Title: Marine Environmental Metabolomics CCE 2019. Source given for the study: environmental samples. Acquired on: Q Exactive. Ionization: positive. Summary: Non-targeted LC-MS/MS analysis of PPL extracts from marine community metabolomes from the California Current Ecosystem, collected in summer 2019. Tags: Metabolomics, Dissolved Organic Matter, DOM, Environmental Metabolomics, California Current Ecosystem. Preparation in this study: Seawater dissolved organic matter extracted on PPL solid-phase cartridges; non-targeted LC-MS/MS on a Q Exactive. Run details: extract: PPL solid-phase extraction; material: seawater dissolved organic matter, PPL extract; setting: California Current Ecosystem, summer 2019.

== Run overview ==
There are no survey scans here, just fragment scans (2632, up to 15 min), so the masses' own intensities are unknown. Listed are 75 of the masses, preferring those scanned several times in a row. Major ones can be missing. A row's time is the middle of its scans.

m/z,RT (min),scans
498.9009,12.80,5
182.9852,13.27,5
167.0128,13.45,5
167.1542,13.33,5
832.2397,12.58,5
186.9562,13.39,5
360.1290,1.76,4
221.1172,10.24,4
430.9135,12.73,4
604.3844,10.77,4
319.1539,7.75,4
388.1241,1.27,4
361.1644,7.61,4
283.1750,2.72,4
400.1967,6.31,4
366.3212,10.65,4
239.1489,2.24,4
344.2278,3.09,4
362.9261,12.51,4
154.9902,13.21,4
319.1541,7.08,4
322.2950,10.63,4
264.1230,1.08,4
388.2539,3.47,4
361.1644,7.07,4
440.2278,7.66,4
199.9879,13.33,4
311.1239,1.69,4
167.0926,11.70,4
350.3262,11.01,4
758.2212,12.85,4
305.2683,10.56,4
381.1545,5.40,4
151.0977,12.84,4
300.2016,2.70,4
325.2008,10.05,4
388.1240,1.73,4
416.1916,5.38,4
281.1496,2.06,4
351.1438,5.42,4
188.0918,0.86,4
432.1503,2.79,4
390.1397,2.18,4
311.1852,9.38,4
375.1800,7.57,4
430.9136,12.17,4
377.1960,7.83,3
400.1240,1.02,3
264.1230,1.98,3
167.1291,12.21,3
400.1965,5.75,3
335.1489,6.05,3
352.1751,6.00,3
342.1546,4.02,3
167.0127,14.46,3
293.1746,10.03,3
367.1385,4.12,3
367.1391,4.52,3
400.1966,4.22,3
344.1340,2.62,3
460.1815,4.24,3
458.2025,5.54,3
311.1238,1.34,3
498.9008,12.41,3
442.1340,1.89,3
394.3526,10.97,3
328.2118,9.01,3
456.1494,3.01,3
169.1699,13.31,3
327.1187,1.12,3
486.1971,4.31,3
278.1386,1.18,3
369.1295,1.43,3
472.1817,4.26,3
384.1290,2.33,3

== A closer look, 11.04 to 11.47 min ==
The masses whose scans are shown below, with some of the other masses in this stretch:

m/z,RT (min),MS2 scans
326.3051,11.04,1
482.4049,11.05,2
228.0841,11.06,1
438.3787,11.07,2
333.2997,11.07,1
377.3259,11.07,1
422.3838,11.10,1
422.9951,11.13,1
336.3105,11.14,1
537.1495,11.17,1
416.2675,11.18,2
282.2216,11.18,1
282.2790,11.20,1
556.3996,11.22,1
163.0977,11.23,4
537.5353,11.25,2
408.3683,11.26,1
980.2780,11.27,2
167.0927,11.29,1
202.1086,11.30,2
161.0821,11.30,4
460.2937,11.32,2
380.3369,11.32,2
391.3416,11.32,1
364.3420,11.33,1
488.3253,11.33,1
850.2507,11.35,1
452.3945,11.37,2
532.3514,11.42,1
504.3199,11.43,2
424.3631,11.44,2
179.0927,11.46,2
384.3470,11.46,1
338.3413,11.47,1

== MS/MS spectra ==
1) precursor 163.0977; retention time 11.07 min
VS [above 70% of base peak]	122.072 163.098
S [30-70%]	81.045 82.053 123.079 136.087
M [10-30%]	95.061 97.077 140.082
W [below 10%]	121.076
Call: Composition C8H11N4+; not identified further. Estimated probability 1.00.
Annotated peaks:
  81.045: C4H5N2+ (loss of C4H6N2)
  95.061: C5H7N2+ (loss of C3H4N2)
  97.077: C5H9N2+ (loss of C3H2N2)
  121.076: C7H9N2+ (loss of CH2N2)
  122.072: C6H8N3+ (loss of C2H3N)
  123.079: C6H9N3+•
  136.087: C7H10N3+ (loss of HCN)
  163.098: C8H11N4+ (precursor)

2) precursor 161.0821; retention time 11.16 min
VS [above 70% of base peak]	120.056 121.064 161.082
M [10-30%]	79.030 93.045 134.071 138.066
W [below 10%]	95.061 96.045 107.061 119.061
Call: Composition C8H9N4+; not identified further. Estimated probability 1.00.
Annotated peaks:
  79.030: C4H3N2+ (loss of C4H6N2)
  93.045: C5H5N2+ (loss of C3H4N2)
  107.061: C6H7N2+ (loss of C2H2N2)
  119.061: C7H7N2+ (loss of CH2N2)
  120.056: C6H6N3+ (loss of C2H3N)
  121.064: C6H7N3+•
  134.071: C7H8N3+ (loss of HCN)
  161.082: C8H9N4+ (precursor)

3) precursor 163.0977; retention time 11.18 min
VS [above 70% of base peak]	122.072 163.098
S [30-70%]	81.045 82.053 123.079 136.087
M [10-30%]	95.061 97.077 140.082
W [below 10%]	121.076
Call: Composition C8H11N4+; not identified further. Estimated probability 1.00.
Annotated peaks:
  81.045: C4H5N2+ (loss of C4H6N2)
  95.061: C5H7N2+ (loss of C3H4N2)
  97.077: C5H9N2+ (loss of C3H2N2)
  121.076: C7H9N2+ (loss of CH2N2)
  122.072: C6H8N3+ (loss of C2H3N)
  123.079: C6H9N3+•
  136.087: C7H10N3+ (loss of HCN)
  163.098: C8H11N4+ (precursor)

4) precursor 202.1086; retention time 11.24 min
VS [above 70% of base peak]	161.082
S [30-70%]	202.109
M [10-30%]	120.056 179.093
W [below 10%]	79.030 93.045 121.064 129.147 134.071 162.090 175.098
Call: Composition C10H12N5+; not identified further. Estimated probability 0.99.
Annotated peaks:
  79.030: C4H3N2+ (loss of C6H9N3)
  93.045: C5H5N2+ (loss of C5H7N3)
  120.056: C6H6N3+ (loss of C4H6N2)
  134.071: C7H8N3+ (loss of C3H4N2)
  161.082: C8H9N4+ (loss of C2H3N)
  175.098: C9H11N4+ (loss of HCN)
  202.109: C10H12N5+ (precursor)

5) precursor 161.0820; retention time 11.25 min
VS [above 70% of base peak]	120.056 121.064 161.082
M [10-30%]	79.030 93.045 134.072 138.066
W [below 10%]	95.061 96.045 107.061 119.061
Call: Composition C8H9N4+; not identified further. Estimated probability 1.00.
Annotated peaks:
  79.030: C4H3N2+ (loss of C4H6N2)
  93.045: C5H5N2+ (loss of C3H4N2)
  120.056: C6H6N3+ (loss of C2H3N)
  121.064: C6H7N3+•
  134.072: C7H8N3+ (loss of HCN)
  161.082: C8H9N4+ (precursor)

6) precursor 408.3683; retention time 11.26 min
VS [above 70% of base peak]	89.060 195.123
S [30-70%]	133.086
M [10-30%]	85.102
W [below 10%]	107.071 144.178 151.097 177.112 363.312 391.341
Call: [M+NH4]+ of C22H46O5; a weak lead is 2-[2-[2-(2-tetradecoxyethoxy)ethoxy]ethoxy]ethanol, CCCCCCCCCCCCCCOCCOCCOCCOCCO or something close to it. Estimated probability 0.64. Likely class: Organooxygen compounds.
Annotated peaks:
  85.102: C6H13+
  107.071: C4H11O3+
  151.097: C6H15O4+
  195.123: C8H19O5+
  363.312: C20H43O5+ (loss of C2H7N)

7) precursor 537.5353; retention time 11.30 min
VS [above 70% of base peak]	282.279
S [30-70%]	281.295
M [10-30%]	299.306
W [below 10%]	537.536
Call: Likely N-[2-(hexadecanoylamino)ethyl]hexadecanamide, CCCCCCCCCCCCCCCC(=O)NCCNC(=O)CCCCCCCCCCCCCCC or a close isomer (C34H68N2O2, [M+H]+). Estimated probability 0.73. Likely class: Fatty Acyls.
Annotated peaks:
  281.295: C18H37N2+
  282.279: C18H36NO+
  299.306: C18H39N2O+
  537.536: C34H69N2O2+ (precursor)

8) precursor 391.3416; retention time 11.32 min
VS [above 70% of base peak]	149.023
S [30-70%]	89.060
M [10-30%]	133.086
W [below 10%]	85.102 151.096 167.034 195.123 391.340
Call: Comes out with scan 6, and the two masses fit one molecule, C22H46O5, as [M+NH4]+ there and [M+H]+ here. So this ion is probably C22H47O5+.

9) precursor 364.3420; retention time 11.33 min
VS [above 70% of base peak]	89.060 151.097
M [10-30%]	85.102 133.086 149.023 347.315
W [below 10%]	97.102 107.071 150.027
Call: [M+NH4]+ of C20H42O4; a weak lead is 2-[2-(2-tetradecoxyethoxy)ethoxy]ethanol, CCCCCCCCCCCCCCOCCOCCOCCO or something close to it. Estimated probability 0.61. Likely class: Organooxygen compounds.
Annotated peaks:
  85.102: C6H13+
  107.071: C4H11O3+
  151.097: C6H15O4+
  347.315: C20H43O4+ (loss of NH3)

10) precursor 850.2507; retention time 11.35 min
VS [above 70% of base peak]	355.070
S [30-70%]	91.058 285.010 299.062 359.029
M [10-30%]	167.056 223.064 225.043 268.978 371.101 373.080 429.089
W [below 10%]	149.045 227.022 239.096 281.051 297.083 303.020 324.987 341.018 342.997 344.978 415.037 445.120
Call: Reads as siloxane background ion. Estimated probability 0.95.

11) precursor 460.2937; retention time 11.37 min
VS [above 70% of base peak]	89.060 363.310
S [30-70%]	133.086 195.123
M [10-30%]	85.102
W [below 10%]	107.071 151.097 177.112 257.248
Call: Likely CCCCCCCCCCCCOCCOCCOCCOCCOS(=O)(=O)O or a close isomer (C20H42O8S, [M+NH4]+). Estimated probability 0.75. Likely class: Organic sulfuric acids and derivatives.
Annotated peaks:
  85.102: C6H13+
  89.060: C4H9O2+
  107.071: C4H11O3+
  133.086: C6H13O3+
  151.097: C6H15O4+
  177.112: C8H17O4+
  195.123: C8H19O5+
  257.248: C16H33O2+
  363.310: C20H43O5+ (loss of H3NO3S)

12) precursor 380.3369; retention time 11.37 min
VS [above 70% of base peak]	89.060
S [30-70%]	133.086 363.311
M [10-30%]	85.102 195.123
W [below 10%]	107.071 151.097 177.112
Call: Likely 3,6,9,12-Tetraoxatetracosan-1-ol, CCCCCCCCCCCCOCCOCCOCCOCCO or a close isomer (C20H42O5, [M+NH4]+). Estimated probability 0.83. Likely class: Organooxygen compounds.
Annotated peaks:
  85.102: C6H13+
  107.071: C4H11O3+
  151.097: C6H15O4+
  195.123: C8H19O5+ (loss of C12H27N)
  363.311: C20H43O5+ (loss of NH3)

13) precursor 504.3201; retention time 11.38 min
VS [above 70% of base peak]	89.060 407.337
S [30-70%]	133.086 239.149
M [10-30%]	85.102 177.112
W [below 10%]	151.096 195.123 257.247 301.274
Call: Likely C12-alkyl-5-ethoxy-sulfate, CCCCCCCCCCCCOCCOCCOCCOCCOCCOS(=O)(=O)O or a close isomer (C22H46O9S, [M+NH4]+). Estimated probability 0.74. Likely class: Organic sulfuric acids and derivatives.
Annotated peaks:
  85.102: C6H13+
  89.060: C4H9O2+
  133.086: C6H13O3+
  151.096: C6H15O4+
  177.112: C8H17O4+
  239.149: C10H23O6+
  257.247: C16H33O2+
  407.337: C22H47O6+ (loss of H3NO3S)

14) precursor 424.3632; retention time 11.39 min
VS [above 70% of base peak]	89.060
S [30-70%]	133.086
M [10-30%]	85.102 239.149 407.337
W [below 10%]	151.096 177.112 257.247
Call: Likely Laureth-5, CCCCCCCCCCCCOCCOCCOCCOCCOCCO or a close isomer (C22H46O6, [M+NH4]+). Estimated probability 0.82. Likely class: Organooxygen compounds.
Annotated peaks:
  85.102: C6H13+
  151.096: C6H15O4+
  239.149: C10H23O6+ (loss of C12H27N)
  407.337: C22H47O6+ (loss of NH3)

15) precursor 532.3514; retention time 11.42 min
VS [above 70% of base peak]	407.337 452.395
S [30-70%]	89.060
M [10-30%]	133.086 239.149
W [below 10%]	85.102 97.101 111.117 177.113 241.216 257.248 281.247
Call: Tentative composition C24H54NO9S+. The call may need more than this one scan. Estimated probability 0.60.
Annotated peaks:
  85.102: C6H13+
  89.060: C4H9O2+
  133.086: C6H13O3+
  177.113: C8H17O4+
  239.149: C10H23O6+
  257.248: C16H33O2+
  407.337: C22H47O6+ (loss of C2H7NO3S)

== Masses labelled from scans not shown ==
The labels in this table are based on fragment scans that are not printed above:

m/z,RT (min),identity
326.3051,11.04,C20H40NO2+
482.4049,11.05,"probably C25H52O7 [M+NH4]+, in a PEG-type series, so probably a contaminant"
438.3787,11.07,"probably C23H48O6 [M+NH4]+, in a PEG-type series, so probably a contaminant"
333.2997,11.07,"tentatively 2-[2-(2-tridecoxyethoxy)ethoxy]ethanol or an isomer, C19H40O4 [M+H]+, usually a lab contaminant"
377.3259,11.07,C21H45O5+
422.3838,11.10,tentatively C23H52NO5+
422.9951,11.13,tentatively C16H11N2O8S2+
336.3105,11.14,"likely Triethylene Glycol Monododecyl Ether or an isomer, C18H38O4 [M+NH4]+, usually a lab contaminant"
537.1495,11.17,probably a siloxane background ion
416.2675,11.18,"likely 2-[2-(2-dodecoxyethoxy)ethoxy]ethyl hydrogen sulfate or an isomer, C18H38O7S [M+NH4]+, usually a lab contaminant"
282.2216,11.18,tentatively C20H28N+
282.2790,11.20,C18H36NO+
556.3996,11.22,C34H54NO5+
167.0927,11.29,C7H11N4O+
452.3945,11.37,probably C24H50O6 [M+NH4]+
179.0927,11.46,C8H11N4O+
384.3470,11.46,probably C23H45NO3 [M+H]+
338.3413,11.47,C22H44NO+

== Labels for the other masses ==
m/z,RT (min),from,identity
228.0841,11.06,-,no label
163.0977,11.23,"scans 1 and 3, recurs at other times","C8H11N4+ (perhaps background, or a peak's tail)"
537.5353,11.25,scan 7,"likely N-[2-(hexadecanoylamino)ethyl]hexadecanamide or an isomer, C34H68N2O2 [M+H]+, usually a lab contaminant"
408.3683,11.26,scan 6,"tentatively 2-[2-[2-(2-tetradecoxyethoxy)ethoxy]ethoxy]ethanol or an isomer, C22H46O5 [M+NH4]+, usually a lab contaminant"
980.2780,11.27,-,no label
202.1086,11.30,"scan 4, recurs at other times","C10H12N5+ (perhaps background, or a peak's tail)"
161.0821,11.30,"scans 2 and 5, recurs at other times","C8H9N4+ (perhaps background, or a peak's tail)"
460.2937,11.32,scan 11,"likely CCCCCCCCCCCCOCCOCCOCCOCCOS(=O)(=O)O or an isomer, C20H42O8S [M+NH4]+, usually a lab contaminant"
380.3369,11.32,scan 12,"likely 3,6,9,12-Tetraoxatetracosan-1-ol or an isomer, C20H42O5 [M+NH4]+, usually a lab contaminant"
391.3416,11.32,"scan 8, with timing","probably [M+H]+ of the molecule that gives 408.3683 (C22H46O5), usually a lab contaminant"
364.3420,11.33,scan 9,"tentatively 2-[2-(2-tetradecoxyethoxy)ethoxy]ethanol or an isomer, C20H42O4 [M+NH4]+, usually a lab contaminant"
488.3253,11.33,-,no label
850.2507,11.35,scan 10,probably a siloxane background ion
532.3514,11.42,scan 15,tentatively C24H54NO9S+
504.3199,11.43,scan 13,"likely C12-alkyl-5-ethoxy-sulfate or an isomer, C22H46O9S [M+NH4]+, usually a lab contaminant"
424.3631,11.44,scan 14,"likely Laureth-5 or an isomer, C22H46O6 [M+NH4]+, usually a lab contaminant"

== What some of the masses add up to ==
- At 11.26 min, 2 masses probably come from one molecule, tentatively 2-[2-[2-(2-tetradecoxyethoxy)ethoxy]ethoxy]ethanol or an isomer (C22H46O5), usually a lab contaminant: 408.3683 [M+NH4]+ and 391.3416 [M+H]+.